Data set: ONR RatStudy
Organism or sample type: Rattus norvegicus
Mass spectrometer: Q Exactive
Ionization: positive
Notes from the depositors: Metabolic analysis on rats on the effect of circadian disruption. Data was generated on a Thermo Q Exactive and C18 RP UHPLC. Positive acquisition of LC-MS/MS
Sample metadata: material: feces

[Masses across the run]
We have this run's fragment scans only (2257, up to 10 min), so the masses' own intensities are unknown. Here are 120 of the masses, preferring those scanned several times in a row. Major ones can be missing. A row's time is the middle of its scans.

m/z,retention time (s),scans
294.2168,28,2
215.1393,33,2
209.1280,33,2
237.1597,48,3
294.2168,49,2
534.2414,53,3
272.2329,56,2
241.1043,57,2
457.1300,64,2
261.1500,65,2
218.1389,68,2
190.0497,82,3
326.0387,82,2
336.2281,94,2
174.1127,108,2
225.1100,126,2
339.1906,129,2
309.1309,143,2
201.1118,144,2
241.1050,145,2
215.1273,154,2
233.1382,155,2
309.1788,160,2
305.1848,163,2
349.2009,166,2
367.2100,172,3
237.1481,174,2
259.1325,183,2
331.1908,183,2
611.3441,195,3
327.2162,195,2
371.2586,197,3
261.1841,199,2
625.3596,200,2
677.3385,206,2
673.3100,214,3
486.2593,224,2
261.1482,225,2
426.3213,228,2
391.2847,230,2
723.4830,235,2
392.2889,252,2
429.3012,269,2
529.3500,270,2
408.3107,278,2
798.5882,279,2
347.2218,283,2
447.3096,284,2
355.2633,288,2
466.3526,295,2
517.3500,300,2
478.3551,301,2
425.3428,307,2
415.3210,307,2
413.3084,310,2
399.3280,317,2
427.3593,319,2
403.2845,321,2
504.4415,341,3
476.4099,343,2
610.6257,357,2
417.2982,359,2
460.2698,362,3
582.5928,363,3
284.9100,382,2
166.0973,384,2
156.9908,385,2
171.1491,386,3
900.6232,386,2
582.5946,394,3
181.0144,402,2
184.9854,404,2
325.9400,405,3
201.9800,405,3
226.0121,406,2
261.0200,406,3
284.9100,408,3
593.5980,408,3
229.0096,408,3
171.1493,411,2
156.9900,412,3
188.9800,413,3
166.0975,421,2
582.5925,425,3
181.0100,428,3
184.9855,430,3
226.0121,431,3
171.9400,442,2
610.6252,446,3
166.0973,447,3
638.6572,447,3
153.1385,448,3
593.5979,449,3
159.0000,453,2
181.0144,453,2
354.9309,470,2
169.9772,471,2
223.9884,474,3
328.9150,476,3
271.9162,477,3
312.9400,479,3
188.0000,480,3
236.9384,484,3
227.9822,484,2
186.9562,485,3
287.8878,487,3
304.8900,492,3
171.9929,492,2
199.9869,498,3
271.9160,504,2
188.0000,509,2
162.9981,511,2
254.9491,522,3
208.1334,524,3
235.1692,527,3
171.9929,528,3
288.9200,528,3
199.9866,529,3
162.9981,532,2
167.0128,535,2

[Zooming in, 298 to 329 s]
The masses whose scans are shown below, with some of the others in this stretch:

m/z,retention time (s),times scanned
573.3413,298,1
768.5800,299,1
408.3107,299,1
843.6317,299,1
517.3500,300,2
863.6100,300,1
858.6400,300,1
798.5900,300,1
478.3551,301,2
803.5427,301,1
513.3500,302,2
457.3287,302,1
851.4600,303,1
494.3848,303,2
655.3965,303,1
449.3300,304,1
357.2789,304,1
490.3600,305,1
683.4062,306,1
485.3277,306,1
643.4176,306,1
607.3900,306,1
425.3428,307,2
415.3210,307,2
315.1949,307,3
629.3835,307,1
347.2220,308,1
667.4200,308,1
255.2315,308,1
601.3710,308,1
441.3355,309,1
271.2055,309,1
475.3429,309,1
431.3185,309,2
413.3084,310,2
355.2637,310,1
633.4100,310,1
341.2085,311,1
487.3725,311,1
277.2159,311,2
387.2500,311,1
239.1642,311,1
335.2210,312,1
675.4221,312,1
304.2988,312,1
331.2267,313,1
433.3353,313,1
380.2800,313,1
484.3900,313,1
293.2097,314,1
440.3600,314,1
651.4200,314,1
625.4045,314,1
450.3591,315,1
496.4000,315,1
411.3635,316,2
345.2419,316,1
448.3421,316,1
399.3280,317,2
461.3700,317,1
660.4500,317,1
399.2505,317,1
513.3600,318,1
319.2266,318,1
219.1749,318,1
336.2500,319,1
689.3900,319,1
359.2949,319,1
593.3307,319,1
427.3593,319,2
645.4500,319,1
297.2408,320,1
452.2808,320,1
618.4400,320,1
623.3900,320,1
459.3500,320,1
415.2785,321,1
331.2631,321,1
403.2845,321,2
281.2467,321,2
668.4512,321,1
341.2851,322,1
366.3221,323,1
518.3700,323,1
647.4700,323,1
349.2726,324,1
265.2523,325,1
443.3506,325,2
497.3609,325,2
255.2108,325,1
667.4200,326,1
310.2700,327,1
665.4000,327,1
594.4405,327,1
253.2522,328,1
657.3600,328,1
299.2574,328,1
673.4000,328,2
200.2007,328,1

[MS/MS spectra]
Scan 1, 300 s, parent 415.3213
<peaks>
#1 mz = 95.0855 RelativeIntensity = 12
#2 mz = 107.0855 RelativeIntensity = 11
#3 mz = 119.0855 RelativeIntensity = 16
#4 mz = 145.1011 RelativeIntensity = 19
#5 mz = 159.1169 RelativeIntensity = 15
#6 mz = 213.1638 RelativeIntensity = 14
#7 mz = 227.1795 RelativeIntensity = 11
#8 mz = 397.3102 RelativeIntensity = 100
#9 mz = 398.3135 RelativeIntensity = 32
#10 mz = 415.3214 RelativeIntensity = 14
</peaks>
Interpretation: The ion is C27H43O3+.
Peak assignments:
- 415.3214 precursor
- 397.3102 C27H41O2+
- 227.1795 C17H23+
- 213.1638 C16H21+
- 159.1169 C12H15+
- 145.1011 C11H13+
- 119.0855 C9H11+
- 107.0855 C8H11+
- 95.0855 C7H11+

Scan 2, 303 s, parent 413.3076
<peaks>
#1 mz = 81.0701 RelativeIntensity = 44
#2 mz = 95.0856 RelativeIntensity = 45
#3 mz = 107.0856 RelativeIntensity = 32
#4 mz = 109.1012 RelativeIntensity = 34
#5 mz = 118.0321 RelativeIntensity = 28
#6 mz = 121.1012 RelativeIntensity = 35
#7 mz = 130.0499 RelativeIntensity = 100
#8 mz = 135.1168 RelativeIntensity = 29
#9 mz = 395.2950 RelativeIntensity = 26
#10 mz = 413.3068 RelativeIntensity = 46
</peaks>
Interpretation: The ion is C27H41O3+. This scan alone may not settle the call.
Peak assignments:
- 413.3068 precursor
- 395.2950 C27H39O2+
- 135.1168 C10H15+
- 109.1012 C8H13+
- 107.0856 C8H11+
- 95.0856 C7H11+
- 81.0701 C6H9+

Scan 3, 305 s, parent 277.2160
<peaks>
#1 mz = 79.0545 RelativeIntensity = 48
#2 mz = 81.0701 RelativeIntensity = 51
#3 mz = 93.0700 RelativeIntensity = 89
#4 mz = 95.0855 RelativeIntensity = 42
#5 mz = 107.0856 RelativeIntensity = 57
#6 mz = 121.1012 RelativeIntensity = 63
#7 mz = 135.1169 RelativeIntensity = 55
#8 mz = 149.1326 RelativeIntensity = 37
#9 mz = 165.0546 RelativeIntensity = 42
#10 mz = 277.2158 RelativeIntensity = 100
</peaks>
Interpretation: The ion is C18H29O2+.
Peak assignments:
- 277.2158 precursor
- 149.1326 C11H17+
- 135.1169 C10H15+
- 107.0856 C8H11+
- 95.0855 C7H11+
- 93.0700 C7H9+
- 81.0701 C6H9+
- 79.0545 C6H7+

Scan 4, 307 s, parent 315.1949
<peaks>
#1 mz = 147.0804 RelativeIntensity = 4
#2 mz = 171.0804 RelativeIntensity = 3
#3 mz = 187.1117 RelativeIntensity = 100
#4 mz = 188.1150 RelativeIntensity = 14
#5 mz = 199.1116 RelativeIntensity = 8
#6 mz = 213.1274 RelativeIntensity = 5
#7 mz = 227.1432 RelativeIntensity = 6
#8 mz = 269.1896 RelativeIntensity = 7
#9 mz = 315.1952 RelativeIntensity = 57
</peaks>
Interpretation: Putatively 1,4a-dimethyl-9-oxo-7-propan-2-yl-3,4,10,10a-tetrahydro-2H-phenanthrene-1-carboxylic acid (C20H26O3, [M+H]+): CC(C)c1ccc2c(c1)C(=O)CC1C(C)(C(=O)O)CCCC21C.
Peak assignments:
- 315.1952 precursor
- 269.1896 C19H25O+
- 227.1432 C16H19O+
- 213.1274 C15H17O+
- 199.1116 C14H15O+
- 187.1117 C13H15O+
- 171.0804 C12H11O+
- 147.0804 C10H11O+

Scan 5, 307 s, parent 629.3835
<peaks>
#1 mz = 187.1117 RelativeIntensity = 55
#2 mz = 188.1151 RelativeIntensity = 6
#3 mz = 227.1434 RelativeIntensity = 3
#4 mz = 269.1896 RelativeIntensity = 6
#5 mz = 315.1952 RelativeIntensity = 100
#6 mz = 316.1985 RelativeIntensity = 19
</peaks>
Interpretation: The ion is C40H53O6+. Class: Prenol lipids.
Peak assignments:
- 315.1952 C20H27O3+
- 269.1896 C19H25O+
- 187.1117 C13H15O+

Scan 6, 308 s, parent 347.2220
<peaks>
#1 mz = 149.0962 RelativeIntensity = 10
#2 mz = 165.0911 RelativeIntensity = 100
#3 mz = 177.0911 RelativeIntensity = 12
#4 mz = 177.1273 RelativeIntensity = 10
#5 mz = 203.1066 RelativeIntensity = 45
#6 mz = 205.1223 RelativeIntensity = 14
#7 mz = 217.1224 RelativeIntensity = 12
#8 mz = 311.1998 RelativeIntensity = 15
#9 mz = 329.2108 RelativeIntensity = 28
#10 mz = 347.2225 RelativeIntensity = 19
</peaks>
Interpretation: The ion is C21H31O4+.
Peak assignments:
- 347.2225 precursor
- 329.2108 C21H29O3+
- 311.1998 C21H27O2+
- 217.1224 C14H17O2+
- 205.1223 C13H17O2+
- 203.1066 C13H15O2+
- 177.1273 C12H17O+
- 177.0911 C11H13O2+
- 165.0911 C10H13O2+
- 149.0962 C10H13O+

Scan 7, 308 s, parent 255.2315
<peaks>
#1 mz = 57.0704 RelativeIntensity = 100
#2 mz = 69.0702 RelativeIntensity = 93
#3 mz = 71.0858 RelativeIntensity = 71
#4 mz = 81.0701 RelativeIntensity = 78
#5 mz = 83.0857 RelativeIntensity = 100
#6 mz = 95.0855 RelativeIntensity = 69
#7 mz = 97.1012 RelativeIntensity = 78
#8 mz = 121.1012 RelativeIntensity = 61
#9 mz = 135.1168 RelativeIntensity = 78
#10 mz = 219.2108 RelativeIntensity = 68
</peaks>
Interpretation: The ion is C16H31O2+.
Peak assignments:
- 219.2108 C16H27+
- 135.1168 C10H15+
- 97.1012 C7H13+
- 95.0855 C7H11+
- 83.0857 C6H11+
- 81.0701 C6H9+
- 71.0858 C5H11+
- 69.0702 C5H9+
- 57.0704 C4H9+

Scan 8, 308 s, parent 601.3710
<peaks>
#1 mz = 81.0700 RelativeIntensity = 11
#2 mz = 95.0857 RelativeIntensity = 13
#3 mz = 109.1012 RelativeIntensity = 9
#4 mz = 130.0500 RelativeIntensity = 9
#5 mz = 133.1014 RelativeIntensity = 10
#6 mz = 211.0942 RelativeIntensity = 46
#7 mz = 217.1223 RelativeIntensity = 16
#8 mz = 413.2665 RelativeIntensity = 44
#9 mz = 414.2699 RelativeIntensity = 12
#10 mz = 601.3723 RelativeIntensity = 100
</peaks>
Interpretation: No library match. Formula: undetermined. Small ions: 133.1014 C10H13+, 130.0500 C5H8NO3+, 109.1012 C8H13+, 95.0857 C7H11+, 81.0700 C6H9+.

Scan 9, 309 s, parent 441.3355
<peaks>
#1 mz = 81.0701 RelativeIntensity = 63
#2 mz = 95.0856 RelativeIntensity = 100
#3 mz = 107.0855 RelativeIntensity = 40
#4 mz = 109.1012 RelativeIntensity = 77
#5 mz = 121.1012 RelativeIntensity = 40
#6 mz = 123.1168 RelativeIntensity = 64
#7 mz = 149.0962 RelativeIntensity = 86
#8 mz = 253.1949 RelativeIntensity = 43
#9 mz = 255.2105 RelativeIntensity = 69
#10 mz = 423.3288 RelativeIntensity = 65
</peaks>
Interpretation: The ion is C29H45O3+.
Peak assignments:
- 255.2105 C19H27+
- 253.1949 C19H25+
- 149.0962 C10H13O+
- 123.1168 C9H15+
- 109.1012 C8H13+
- 107.0855 C8H11+
- 95.0856 C7H11+
- 81.0701 C6H9+

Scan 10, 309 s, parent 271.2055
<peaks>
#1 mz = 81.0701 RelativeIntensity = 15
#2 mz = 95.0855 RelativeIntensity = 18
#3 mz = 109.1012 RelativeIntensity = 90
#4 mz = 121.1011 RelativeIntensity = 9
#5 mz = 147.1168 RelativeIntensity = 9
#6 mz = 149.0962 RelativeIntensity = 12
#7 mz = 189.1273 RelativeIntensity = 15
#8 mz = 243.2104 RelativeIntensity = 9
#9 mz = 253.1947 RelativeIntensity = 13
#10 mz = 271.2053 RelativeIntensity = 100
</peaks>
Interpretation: The ion is C19H27O+.
Peak assignments:
- 271.2053 precursor
- 253.1947 C19H25+
- 243.2104 C18H27+
- 189.1273 C13H17O+
- 149.0962 C10H13O+
- 147.1168 C11H15+
- 109.1012 C8H13+
- 95.0855 C7H11+
- 81.0701 C6H9+

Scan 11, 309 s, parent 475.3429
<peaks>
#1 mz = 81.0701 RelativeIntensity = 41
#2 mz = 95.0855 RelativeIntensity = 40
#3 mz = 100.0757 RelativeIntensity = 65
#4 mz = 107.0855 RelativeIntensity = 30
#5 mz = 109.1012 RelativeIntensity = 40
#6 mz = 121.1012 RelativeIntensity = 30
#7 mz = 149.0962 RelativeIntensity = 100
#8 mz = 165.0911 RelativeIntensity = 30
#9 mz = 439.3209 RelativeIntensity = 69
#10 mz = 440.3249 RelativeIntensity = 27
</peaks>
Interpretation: The ion is C29H47O5+. This ion alone may not settle the call.
Peak assignments:
- 439.3209 C29H43O3+
- 165.0911 C10H13O2+
- 149.0962 C10H13O+
- 109.1012 C8H13+
- 107.0855 C8H11+
- 95.0855 C7H11+
- 81.0701 C6H9+

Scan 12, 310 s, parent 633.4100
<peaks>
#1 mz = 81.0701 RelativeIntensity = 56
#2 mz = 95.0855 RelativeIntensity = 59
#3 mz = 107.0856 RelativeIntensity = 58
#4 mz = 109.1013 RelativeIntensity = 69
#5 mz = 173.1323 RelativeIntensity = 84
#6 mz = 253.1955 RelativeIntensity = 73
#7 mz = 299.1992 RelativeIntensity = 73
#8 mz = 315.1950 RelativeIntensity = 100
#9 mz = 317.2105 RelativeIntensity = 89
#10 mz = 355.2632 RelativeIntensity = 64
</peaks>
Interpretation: Best ion formula, uncertain: C40H57O6+.
Peak assignments:
- 355.2632 C24H35O2+
- 317.2105 C20H29O3+
- 315.1950 C20H27O3+
- 299.1992 C20H27O2+
- 253.1955 C19H25+
- 173.1323 C13H17+
- 109.1013 C8H13+
- 107.0856 C8H11+
- 95.0855 C7H11+
- 81.0701 C6H9+

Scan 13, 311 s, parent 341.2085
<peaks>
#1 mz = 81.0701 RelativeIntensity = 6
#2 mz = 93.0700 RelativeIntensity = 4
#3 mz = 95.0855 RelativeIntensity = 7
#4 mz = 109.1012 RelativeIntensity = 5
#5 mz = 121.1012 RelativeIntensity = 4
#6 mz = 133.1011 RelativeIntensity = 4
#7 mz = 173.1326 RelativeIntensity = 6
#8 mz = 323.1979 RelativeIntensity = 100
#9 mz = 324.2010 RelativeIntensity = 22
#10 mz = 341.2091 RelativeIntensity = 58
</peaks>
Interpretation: The ion is C20H30NaO3+.
Peak assignments:
- 341.2091 precursor
- 323.1979 C20H28NaO2+
- 173.1326 C13H17+
- 133.1011 C10H13+
- 109.1012 C8H13+
- 95.0855 C7H11+
- 93.0700 C7H9+
- 81.0701 C6H9+

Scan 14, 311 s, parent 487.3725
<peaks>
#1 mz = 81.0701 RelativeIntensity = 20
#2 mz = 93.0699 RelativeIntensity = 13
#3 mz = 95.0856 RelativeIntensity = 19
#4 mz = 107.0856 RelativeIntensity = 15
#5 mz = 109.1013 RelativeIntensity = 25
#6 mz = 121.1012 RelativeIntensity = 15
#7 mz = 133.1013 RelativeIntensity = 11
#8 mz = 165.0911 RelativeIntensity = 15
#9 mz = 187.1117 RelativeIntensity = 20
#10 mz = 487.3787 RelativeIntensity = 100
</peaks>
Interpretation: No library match. Ranked ion formulas (unconfirmed): C26H51N2O6+, score 0.17. Small ions: 133.1013 C10H13+, 109.1013 C8H13+, 107.0856 C8H11+, 95.0856 C7H11+, 93.0699 C7H9+, 81.0701 C6H9+.

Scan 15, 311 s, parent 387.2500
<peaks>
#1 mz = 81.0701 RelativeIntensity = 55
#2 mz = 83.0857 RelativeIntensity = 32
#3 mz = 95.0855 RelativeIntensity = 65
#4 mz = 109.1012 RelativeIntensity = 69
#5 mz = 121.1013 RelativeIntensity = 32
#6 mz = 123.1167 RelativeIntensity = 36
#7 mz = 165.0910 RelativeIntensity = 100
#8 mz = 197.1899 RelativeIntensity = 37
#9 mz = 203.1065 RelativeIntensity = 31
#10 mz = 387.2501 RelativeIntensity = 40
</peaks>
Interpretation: The ion is C24H35O4+.
Peak assignments:
- 387.2501 precursor
- 203.1065 C13H15O2+
- 197.1899 C13H25O+
- 165.0910 C10H13O2+
- 123.1167 C9H15+
- 109.1012 C8H13+
- 95.0855 C7H11+
- 83.0857 C6H11+
- 81.0701 C6H9+
Ranked candidates for C24H34O4 [M+H]+:
- 9'-Carboxy-alpha-tocotrienol, CC(=CCCC1(C)CCc2c(C)c(O)c(C)c(C)c2O1)CCC=C(C)C(=O)O (10%)
- CC(=CCCC1(C)CCc2cc(O)cc(C)c2O1)CCC=C(C)CCC(=O)O (3%)
- not listed (87%)

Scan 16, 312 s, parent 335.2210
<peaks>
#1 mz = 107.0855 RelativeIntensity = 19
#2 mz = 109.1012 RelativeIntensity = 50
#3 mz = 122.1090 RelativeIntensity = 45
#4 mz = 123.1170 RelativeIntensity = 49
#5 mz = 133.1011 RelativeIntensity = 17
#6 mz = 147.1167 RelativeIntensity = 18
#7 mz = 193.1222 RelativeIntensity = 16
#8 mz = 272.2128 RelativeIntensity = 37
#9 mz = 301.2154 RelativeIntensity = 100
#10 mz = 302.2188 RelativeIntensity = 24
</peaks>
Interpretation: C20H31O4+; most likely C20H30O4 as [M+H]+. No structure assigned.
Peak assignments:
- 272.2128 C19H28O+•
- 193.1222 C12H17O2+
- 147.1167 C11H15+
- 133.1011 C10H13+
- 123.1170 C9H15+
- 109.1012 C8H13+
- 107.0855 C8H11+
Ranked candidates for C20H30O4 [M+H]+:
- 9,13-Epidioxy-8(14)-abieten-18-oic acid, CC(C)C12C=C3CCC4C(C)(C(=O)O)CCCC4(C)C3(CC1)OO2 (6%)
- CC(C)(OO)C1=CC2=CCC3C(C)(C(=O)O)CCCC3(C)C2CC1 (5%)
- CC(C)C1=CC23CCC4C(C)(C(=O)O)CCCC4(C)C2CC1OO3 (4%)
- not listed (85%)

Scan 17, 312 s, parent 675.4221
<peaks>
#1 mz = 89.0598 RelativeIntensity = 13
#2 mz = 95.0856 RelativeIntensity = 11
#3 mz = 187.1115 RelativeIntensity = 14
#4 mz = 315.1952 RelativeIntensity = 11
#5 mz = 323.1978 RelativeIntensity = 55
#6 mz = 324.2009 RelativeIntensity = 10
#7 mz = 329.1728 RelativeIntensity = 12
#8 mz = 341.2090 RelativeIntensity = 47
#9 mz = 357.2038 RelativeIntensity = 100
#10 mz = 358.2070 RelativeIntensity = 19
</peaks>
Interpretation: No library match. Formula: undetermined. Small ions: 95.0856 C7H11+, 89.0598 C4H9O2+.

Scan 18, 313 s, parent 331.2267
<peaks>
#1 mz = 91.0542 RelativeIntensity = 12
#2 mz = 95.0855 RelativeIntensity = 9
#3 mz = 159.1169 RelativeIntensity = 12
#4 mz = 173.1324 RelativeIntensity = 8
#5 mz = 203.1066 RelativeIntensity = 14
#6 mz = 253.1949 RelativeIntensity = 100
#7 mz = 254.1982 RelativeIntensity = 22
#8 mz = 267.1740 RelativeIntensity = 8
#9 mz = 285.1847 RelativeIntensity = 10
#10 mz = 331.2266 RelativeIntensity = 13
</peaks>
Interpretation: The ion is C21H31O3+.
Peak assignments:
- 331.2266 precursor
- 285.1847 C19H25O2+
- 267.1740 C19H23O+
- 253.1949 C19H25+
- 203.1066 C13H15O2+
- 173.1324 C13H17+
- 159.1169 C12H15+
- 95.0855 C7H11+
- 91.0542 C7H7+

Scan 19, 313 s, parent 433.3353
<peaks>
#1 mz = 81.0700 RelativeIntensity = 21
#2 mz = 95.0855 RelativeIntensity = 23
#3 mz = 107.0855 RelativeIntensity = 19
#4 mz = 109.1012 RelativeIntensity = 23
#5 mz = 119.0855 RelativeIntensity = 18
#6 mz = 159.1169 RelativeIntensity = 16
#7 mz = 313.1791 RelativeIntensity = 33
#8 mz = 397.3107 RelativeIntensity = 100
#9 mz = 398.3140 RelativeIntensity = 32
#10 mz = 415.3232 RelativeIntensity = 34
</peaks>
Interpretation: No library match. Formula: undetermined. Neutral losses: H2O to 415.3232. Small ions: 159.1169 C12H15+, 119.0855 C9H11+, 109.1012 C8H13+, 107.0855 C8H11+, 95.0855 C7H11+, 81.0700 C6H9+.

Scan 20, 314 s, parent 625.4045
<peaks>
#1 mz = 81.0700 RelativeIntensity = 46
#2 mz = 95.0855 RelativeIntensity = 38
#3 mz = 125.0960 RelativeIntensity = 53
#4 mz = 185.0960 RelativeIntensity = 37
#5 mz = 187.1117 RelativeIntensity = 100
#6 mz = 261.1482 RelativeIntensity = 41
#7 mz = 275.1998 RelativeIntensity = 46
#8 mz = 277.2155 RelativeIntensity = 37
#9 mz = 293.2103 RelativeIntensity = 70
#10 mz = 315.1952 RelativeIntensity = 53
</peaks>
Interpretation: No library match. Ranked ion formulas (unconfirmed): C33H57N2O9+, score 0.08. Small ions: 95.0855 C7H11+, 81.0700 C6H9+.

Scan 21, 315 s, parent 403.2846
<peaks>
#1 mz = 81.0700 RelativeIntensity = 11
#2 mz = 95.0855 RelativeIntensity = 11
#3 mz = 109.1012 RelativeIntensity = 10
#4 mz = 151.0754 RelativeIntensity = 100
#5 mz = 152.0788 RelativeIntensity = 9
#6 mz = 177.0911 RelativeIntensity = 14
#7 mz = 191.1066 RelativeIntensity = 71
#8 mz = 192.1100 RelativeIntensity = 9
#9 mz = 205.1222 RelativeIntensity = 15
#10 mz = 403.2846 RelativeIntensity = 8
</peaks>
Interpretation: The ion is C25H39O4+. Class: Prenol lipids.
Peak assignments:
- 403.2846 precursor
- 205.1222 C13H17O2+
- 191.1066 C12H15O2+
- 177.0911 C11H13O2+
- 151.0754 C9H11O2+
- 109.1012 C8H13+
- 95.0855 C7H11+
- 81.0700 C6H9+

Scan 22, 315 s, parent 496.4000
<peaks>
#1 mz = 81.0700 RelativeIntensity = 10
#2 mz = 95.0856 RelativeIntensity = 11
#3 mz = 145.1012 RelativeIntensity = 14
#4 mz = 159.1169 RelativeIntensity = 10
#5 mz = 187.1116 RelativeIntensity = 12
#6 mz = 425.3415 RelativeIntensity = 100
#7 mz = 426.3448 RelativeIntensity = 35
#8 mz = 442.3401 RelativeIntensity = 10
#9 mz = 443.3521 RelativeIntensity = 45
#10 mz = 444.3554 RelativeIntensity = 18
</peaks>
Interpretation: C29H54NO5+; most likely C29H50O5 as [M+NH4]+. No structure assigned.
Peak assignments:
- 443.3521 C29H47O3+
- 425.3415 C29H45O2+
- 187.1116 C13H15O+
- 159.1169 C12H15+
- 145.1012 C11H13+
- 95.0856 C7H11+
- 81.0700 C6H9+

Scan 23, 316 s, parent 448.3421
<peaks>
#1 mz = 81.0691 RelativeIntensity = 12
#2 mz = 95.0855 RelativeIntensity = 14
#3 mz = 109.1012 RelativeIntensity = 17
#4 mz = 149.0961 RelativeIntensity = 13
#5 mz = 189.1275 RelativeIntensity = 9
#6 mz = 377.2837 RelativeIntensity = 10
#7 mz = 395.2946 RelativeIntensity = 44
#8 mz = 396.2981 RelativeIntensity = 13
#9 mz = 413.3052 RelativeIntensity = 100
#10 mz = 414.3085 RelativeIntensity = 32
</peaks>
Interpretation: Tentatively CC(CCCC(C)C1CCC2C3C(O)CC4=CC(=O)CCC4(C)C3CCC12C)C(=O)O or a related isomer (C27H42O4, [M+NH4]+). Class: Steroids and steroid derivatives.
Peak assignments:
- 413.3052 C27H41O3+
- 395.2946 C27H39O2+
- 377.2837 C27H37O+
- 189.1275 C13H17O+
- 149.0961 C10H13O+
- 109.1012 C8H13+
- 95.0855 C7H11+
- 81.0691 C6H9+
Ranked candidates for C27H42O4 [M+NH4]+:
- CC(CCCC(C)C1CCC2C3C(O)CC4=CC(=O)CCC4(C)C3CCC12C)C(=O)O (27%)
- not listed (73%)

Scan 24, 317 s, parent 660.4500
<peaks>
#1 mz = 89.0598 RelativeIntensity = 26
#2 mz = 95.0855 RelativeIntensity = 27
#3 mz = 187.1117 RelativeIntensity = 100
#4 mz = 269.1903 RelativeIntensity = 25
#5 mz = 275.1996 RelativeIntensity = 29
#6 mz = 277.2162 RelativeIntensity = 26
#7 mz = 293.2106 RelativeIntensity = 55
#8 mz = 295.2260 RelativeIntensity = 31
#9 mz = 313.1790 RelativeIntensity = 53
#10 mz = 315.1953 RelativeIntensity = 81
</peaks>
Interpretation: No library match. Ranked ion formulas (unconfirmed): C38H62NO8+, score 0.18; C35H66NO8S+, score 0.09. Small ions: 95.0855 C7H11+, 89.0598 C4H9O2+. Possible markers: 89.0598 (polyethylene glycol unit).

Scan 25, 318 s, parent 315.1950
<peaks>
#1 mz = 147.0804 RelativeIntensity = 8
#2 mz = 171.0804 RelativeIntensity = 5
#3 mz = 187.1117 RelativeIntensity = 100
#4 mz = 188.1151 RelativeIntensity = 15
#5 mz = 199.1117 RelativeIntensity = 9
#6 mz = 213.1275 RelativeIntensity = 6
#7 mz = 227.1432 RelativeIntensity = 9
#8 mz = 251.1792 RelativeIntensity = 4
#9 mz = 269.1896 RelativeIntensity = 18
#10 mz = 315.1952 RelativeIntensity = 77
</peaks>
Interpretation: [M+H]+, C20H26O3, c1cc2c(cc1C(C)C)C(=O)CC1C(C)(C(=O)O)CCCC21C, 1,4a-dimethyl-9-oxo-7-propan-2-yl-3,4,10,10a-tetrahydro-2H-phenanthrene-1-carboxylic acid [level 2].
Peak assignments:
- 315.1952 precursor
- 269.1896 C19H25O+
- 251.1792 C19H23+
- 227.1432 C16H19O+
- 213.1275 C15H17O+
- 199.1117 C14H15O+
- 187.1117 C13H15O+
- 171.0804 C12H11O+
- 147.0804 C10H11O+

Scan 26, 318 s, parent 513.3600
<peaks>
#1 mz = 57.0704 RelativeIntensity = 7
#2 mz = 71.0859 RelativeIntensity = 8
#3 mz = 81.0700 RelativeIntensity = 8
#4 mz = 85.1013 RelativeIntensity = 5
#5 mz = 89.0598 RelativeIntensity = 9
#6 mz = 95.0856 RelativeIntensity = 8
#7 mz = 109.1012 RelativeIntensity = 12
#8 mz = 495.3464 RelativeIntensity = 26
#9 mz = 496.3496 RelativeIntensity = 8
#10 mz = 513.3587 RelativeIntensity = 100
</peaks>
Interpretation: Best ion formula, uncertain: C32H49O5+. This scan alone may not settle the call.
Peak assignments:
- 513.3587 precursor
- 495.3464 C32H47O4+
- 109.1012 C8H13+
- 95.0856 C7H11+
- 85.1013 C6H13+
- 81.0700 C6H9+
- 71.0859 C5H11+
- 57.0704 C4H9+

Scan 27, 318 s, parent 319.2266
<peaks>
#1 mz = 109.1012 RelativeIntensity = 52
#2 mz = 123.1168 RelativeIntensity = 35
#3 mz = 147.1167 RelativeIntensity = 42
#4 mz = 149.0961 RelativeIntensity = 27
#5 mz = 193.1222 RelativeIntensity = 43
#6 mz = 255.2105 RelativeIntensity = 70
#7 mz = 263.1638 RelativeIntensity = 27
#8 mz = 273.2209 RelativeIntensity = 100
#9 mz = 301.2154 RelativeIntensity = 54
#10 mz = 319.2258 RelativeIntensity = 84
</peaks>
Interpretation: The ion is C20H31O3+.
Peak assignments:
- 319.2258 precursor
- 301.2154 C20H29O2+
- 273.2209 C19H29O+
- 263.1638 C16H23O3+
- 255.2105 C19H27+
- 193.1222 C12H17O2+
- 149.0961 C10H13O+
- 147.1167 C11H15+
- 123.1168 C9H15+
- 109.1012 C8H13+

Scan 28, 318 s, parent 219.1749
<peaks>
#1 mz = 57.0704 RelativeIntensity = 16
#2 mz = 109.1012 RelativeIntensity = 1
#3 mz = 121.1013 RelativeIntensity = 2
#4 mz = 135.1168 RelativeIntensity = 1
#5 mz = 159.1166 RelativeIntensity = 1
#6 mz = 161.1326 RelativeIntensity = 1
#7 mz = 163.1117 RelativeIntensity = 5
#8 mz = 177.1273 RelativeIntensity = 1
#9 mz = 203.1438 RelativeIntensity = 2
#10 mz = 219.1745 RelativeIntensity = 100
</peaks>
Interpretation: The ion is C15H23O+.
Peak assignments:
- 219.1745 precursor
- 203.1438 C14H19O+
- 177.1273 C12H17O+
- 163.1117 C11H15O+
- 161.1326 C12H17+
- 159.1166 C12H15+
- 135.1168 C10H15+
- 109.1012 C8H13+
- 57.0704 C4H9+

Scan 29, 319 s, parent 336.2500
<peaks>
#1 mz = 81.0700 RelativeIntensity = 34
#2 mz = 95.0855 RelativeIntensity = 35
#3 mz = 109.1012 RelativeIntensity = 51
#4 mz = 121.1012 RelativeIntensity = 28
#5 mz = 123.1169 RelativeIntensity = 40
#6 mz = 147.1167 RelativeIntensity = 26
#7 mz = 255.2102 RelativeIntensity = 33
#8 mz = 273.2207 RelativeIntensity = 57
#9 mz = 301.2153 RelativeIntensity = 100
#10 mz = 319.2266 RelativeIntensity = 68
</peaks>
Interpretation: The ion is C18H35NNaO3+. This ion alone may not settle the call.
Peak assignments:
- 319.2266 C18H32NaO3+
- 273.2207 C17H30NaO+
- 147.1167 C11H15+
- 123.1169 C9H15+
- 109.1012 C8H13+
- 95.0855 C7H11+
- 81.0700 C6H9+

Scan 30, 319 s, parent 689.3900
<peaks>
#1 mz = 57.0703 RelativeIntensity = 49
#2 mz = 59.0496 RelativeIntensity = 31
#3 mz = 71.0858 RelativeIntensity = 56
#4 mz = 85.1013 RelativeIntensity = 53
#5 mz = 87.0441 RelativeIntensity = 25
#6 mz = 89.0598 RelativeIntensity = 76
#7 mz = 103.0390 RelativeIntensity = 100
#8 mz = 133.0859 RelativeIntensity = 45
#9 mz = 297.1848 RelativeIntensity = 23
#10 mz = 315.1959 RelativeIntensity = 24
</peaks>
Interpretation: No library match. Ranked ion formulas (unconfirmed): C38H57O11+, score 0.22. Small ions: 103.0390 C4H7O3+, 89.0598 C4H9O2+, 87.0441 C4H7O2+, 85.1013 C6H13+, 71.0858 C5H11+, 59.0496 C3H7O+, 57.0703 C4H9+. Possible markers: 89.0598 (polyethylene glycol unit).

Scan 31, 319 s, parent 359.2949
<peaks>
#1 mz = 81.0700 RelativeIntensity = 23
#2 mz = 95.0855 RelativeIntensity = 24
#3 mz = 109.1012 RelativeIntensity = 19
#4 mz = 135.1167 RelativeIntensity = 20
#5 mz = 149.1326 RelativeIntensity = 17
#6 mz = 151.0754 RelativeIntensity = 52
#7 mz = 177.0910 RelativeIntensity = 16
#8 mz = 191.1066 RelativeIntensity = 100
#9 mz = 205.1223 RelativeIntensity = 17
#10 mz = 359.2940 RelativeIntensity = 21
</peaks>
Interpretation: The ion is C24H39O2+. Class: Steroids and steroid derivatives.
Peak assignments:
- 359.2940 precursor
- 205.1223 C13H17O2+
- 191.1066 C12H15O2+
- 177.0910 C11H13O2+
- 151.0754 C9H11O2+
- 149.1326 C11H17+
- 135.1167 C10H15+
- 109.1012 C8H13+
- 95.0855 C7H11+
- 81.0700 C6H9+

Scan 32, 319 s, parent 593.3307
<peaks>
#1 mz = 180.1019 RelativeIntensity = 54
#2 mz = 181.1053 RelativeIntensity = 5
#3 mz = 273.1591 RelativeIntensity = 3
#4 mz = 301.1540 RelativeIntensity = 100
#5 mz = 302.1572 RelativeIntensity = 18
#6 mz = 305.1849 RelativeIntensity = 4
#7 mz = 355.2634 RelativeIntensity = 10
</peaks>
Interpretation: C33H45N4O6+; most likely C33H44N4O6 as [M+H]+. No structure assigned.
Peak assignments:
- 355.2634 C24H35O2+
- 301.1540 C17H21N2O3+
- 180.1019 C10H14NO2+
Ranked candidates for C33H44N4O6 [M+H]+:
- Urobilinogen, CCC1=C(C)C(Cc2[nH]c(Cc3[nH]c(CC4NC(=O)C(C)=C4CC)c(C)c3CCC(=O)O)c(CCC(=O)O)c2C)NC1=O (45%)
- not listed (55%)

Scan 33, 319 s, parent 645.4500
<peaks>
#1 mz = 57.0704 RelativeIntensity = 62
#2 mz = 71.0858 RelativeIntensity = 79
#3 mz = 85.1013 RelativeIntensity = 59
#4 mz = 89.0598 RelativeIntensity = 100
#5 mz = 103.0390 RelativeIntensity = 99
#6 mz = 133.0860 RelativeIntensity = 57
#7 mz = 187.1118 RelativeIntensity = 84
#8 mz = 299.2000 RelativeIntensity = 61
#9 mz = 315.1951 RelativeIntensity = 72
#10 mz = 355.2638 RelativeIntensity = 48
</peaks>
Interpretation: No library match. Formula: undetermined. Small ions: 103.0390 C4H7O3+, 89.0598 C4H9O2+, 85.1013 C6H13+, 71.0858 C5H11+, 57.0704 C4H9+. Possible markers: 89.0598 (polyethylene glycol unit).

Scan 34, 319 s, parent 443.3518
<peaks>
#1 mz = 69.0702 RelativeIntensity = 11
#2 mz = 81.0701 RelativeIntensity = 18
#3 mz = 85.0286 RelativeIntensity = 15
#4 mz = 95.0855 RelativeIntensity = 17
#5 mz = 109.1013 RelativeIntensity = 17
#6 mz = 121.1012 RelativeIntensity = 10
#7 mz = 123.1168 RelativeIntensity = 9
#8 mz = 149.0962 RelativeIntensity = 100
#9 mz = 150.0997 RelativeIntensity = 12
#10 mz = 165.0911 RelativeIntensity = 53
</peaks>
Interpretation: Level 3: related to the [M+H]+ ion of 11-oxo-alpha-amyrin, CC1CCC2(C)CCC3(C)C(=CC(=O)C4C5(C)CCC(O)C(C)(C)C5CCC43C)C2C1C, with +O -CH2 (+1.9793 Da). Ion C29H47O3+, neutral C29H46O3. Treat the relationship as a lead only.
Peak assignments:
- 165.0911 C10H13O2+
- 149.0962 C10H13O+
- 123.1168 C9H15+
- 109.1013 C8H13+
- 95.0855 C7H11+
- 85.0286 C4H5O2+
- 81.0701 C6H9+
- 69.0702 C5H9+

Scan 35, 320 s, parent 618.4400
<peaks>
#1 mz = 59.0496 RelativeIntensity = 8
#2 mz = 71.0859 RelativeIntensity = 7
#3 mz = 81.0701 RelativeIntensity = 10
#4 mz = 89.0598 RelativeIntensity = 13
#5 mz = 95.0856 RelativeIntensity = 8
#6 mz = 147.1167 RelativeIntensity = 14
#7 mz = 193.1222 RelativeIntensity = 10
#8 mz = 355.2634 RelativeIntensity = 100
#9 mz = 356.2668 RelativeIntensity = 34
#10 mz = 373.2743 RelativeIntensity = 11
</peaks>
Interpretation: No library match. Formula: undetermined. Small ions: 147.1167 C11H15+, 95.0856 C7H11+, 89.0598 C4H9O2+, 81.0701 C6H9+, 71.0859 C5H11+, 59.0496 C3H7O+.

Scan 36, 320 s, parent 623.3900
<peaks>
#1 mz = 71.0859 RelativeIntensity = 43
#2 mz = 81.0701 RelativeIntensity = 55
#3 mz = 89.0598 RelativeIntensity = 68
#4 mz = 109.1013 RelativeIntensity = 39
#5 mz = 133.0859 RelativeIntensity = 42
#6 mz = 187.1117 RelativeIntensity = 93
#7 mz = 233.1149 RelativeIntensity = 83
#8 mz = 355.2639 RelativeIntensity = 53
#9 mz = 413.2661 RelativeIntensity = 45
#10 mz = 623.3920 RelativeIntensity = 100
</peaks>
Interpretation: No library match. Formula: undetermined. Small ions: 109.1013 C8H13+, 89.0598 C4H9O2+, 81.0701 C6H9+, 71.0859 C5H11+. Possible markers: 89.0598 (polyethylene glycol unit).

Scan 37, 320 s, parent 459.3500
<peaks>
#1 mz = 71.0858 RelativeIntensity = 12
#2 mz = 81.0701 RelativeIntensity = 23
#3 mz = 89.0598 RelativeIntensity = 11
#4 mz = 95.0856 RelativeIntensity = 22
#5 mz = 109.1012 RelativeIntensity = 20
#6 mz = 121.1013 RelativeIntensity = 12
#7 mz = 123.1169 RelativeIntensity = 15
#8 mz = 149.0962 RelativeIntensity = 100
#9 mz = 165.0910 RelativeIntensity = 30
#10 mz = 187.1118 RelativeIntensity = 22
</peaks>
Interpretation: The ion is C29H47O4+.
Peak assignments:
- 187.1118 C13H15O+
- 165.0910 C10H13O2+
- 149.0962 C10H13O+
- 123.1169 C9H15+
- 109.1012 C8H13+
- 95.0856 C7H11+
- 81.0701 C6H9+
- 71.0858 C5H11+

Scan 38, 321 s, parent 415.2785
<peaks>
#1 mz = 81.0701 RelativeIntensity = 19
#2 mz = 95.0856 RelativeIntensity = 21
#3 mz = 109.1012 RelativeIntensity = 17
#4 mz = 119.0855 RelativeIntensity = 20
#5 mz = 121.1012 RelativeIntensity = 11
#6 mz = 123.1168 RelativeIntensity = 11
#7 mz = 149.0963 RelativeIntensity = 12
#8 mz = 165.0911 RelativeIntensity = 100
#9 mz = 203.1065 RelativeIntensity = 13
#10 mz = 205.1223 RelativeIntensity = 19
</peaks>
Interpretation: Best ion formula, uncertain: C24H40NaO4+.
Peak assignments:
- 205.1223 C13H17O2+
- 203.1065 C13H15O2+
- 165.0911 C10H13O2+
- 149.0963 C10H13O+
- 123.1168 C9H15+
- 119.0855 C9H11+
- 109.1012 C8H13+
- 95.0856 C7H11+
- 81.0701 C6H9+
Ranked candidates for C24H40O4 [M+Na]+:
- Isodeoxycholic acid, CC(CCC(=O)O)C1CCC2C3C(O)CC4CCCCC4(C)C3CC(O)C12C (7%)
- CC(CCC(=O)O)C1CCC2C3CCC4CC(O)CCC4(C)C3C(O)CC12C (6%)
- CC(CCC(=O)O)C1CCC2C3CCC4(O)CC(O)CCC4(C)C3CCC12C (6%)
- CC(CCC(=O)O)C1CC(O)C2C3CCC4CC(O)CCC4(C)C3CCC12C (4%)
- 1beta,3alpha-Dihydroxy-5beta-cholan-24-oic Acid, CC(CCC(=O)O)C1CCC2C3CCC4CC(O)CC(O)C4(C)C3CCC12C (4%)
- not listed (73%)

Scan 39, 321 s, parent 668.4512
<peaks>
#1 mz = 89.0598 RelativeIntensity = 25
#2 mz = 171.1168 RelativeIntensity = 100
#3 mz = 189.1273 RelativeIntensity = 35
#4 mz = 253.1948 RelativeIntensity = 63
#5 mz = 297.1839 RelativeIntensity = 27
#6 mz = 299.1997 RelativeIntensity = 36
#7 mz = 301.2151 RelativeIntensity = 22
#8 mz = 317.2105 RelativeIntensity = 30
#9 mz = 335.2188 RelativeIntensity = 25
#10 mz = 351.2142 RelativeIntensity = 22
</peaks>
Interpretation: C40H62NO7+; most likely C40H58O7 as [M+NH4]+. No structure assigned.
Peak assignments:
- 351.2142 C20H31O5+
- 317.2105 C20H29O3+
- 301.2151 C20H29O2+
- 299.1997 C20H27O2+
- 297.1839 C20H25O2+
- 253.1948 C19H25+
- 189.1273 C13H17O+
- 171.1168 C13H15+

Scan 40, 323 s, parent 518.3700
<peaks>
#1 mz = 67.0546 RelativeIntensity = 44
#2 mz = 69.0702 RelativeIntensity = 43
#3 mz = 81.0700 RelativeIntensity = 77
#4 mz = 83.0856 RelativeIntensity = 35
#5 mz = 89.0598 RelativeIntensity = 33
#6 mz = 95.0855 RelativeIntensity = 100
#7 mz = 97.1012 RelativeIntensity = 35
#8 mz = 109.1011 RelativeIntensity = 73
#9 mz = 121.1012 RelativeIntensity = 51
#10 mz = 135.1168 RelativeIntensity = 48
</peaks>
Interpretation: Best ion formula, uncertain: C27H52NO8+. This ion alone may not settle the call.
Peak assignments:
- 135.1168 C10H15+
- 109.1011 C8H13+
- 97.1012 C7H13+
- 95.0855 C7H11+
- 83.0856 C6H11+
- 81.0700 C6H9+
- 69.0702 C5H9+
- 67.0546 C5H7+

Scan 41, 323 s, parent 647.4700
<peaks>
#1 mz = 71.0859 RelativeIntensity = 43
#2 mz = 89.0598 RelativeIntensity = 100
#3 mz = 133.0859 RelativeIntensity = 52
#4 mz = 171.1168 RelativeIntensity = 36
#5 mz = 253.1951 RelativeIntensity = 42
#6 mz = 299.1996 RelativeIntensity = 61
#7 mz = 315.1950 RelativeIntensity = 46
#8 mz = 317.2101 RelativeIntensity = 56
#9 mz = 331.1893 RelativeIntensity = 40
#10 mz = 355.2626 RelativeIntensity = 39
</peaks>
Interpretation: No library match. Ranked ion formulas (unconfirmed): C35H67O10+, score 0.21. Small ions: 171.1168 C13H15+, 89.0598 C4H9O2+, 71.0859 C5H11+. Possible markers: 89.0598 (polyethylene glycol unit).

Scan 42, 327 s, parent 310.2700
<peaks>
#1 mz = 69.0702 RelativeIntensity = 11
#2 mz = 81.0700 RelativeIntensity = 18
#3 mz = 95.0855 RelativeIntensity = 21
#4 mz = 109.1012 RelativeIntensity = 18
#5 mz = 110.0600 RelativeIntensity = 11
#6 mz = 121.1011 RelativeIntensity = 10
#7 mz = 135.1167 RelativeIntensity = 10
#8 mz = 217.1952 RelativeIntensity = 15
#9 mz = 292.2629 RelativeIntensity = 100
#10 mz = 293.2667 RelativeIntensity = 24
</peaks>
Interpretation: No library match. Formula: undetermined. Small ions: 109.1012 C8H13+, 95.0855 C7H11+, 81.0700 C6H9+, 69.0702 C5H9+.

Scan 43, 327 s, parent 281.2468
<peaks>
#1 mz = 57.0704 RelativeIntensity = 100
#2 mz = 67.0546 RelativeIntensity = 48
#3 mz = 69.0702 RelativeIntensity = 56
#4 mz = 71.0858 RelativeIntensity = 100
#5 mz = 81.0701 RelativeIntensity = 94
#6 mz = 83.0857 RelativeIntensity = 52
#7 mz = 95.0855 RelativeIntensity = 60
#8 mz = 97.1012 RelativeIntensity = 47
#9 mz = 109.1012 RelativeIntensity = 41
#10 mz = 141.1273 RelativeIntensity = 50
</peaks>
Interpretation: The ion is C18H33O2+. Class: Fatty Acyls.
Peak assignments:
- 141.1273 C9H17O+
- 109.1012 C8H13+
- 97.1012 C7H13+
- 95.0855 C7H11+
- 83.0857 C6H11+
- 81.0701 C6H9+
- 71.0858 C5H11+
- 69.0702 C5H9+
- 67.0546 C5H7+
- 57.0704 C4H9+

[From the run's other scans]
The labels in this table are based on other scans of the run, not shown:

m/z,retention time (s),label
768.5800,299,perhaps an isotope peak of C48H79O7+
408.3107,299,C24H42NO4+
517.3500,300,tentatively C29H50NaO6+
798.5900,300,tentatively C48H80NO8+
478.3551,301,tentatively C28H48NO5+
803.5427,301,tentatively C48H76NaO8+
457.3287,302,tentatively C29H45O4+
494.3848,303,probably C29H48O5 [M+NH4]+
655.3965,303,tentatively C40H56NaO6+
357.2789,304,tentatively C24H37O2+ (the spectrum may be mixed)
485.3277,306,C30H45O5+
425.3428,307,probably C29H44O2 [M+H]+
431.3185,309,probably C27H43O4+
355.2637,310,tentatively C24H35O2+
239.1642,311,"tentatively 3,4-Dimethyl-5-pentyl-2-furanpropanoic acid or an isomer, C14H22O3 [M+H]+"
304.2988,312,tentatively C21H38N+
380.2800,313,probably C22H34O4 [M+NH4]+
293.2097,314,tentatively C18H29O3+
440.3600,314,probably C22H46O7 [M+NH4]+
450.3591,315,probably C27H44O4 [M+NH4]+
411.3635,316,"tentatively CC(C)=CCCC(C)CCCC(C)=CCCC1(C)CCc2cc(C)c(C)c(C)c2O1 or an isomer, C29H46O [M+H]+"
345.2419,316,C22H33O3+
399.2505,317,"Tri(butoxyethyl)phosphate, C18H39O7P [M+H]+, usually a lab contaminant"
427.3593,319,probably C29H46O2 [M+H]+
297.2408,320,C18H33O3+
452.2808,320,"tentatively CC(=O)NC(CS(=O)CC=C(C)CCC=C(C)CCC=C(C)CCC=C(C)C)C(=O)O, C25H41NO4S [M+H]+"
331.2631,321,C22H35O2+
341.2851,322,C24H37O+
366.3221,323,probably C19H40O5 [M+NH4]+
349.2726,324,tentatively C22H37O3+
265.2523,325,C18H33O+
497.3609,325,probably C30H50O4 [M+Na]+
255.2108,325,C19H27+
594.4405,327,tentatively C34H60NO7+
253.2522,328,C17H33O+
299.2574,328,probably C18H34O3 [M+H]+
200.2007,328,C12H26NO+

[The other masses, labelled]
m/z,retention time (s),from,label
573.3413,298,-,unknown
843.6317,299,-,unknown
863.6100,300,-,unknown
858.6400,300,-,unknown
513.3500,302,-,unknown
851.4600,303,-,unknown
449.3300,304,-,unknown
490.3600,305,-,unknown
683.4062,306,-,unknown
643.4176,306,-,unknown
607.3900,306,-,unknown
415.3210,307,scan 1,C27H43O3+
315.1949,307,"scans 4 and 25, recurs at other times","putatively 1,4a-dimethyl-9-oxo-7-propan-2-yl-3,4,10,10a-tetrahydro-2H-phenanthrene-1-carboxylic acid, C20H26O3 [M+H]+ (perhaps background, or a peak's tail)"
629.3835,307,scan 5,C40H53O6+
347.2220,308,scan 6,C21H31O4+
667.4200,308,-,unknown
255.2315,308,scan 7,C16H31O2+
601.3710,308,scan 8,unknown
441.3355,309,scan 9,C29H45O3+
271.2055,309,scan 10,C19H27O+
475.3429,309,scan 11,probably C29H47O5+
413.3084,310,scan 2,probably C27H41O3+
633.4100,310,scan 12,tentatively C40H57O6+
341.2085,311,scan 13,C20H30NaO3+
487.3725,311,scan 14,unknown
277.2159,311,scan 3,C18H29O2+
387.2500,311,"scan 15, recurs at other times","C24H35O4+ (perhaps background, or a peak's tail)"
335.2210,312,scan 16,probably C20H30O4 [M+H]+
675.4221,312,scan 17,unknown
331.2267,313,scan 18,C21H31O3+
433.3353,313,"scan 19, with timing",probably [M+H]+ of the molecule that gives 450.3591 (C27H44O4)
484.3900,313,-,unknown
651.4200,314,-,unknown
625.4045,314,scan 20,unknown
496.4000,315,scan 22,probably C29H50O5 [M+NH4]+
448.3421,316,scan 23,"tentatively CC(CCCC(C)C1CCC2C3C(O)CC4=CC(=O)CCC4(C)C3CCC12C)C(=O)O or an isomer, C27H42O4 [M+NH4]+"
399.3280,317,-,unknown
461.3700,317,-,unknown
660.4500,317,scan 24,unknown
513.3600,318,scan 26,tentatively C32H49O5+
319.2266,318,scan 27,C20H31O3+
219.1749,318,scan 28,C15H23O+
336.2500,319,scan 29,probably C18H35NNaO3+
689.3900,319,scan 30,unknown
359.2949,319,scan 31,C24H39O2+
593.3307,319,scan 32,probably C33H44N4O6 [M+H]+
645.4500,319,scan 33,unknown
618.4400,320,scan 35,unknown
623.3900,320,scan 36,unknown
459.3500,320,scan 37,C29H47O4+
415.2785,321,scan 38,tentatively C24H40NaO4+
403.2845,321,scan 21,C25H39O4+
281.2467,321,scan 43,C18H33O2+
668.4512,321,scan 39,probably C40H58O7 [M+NH4]+
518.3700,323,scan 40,tentatively C27H52NO8+
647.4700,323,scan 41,unknown
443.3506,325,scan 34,probably C29H46O3 [M+H]+
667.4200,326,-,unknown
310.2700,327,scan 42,unknown
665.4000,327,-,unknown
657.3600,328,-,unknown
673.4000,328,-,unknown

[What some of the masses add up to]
- At 315 s, 2 masses probably come from one molecule, C27H44O4: 450.3591 [M+NH4]+ and 433.3353 [M+H]+.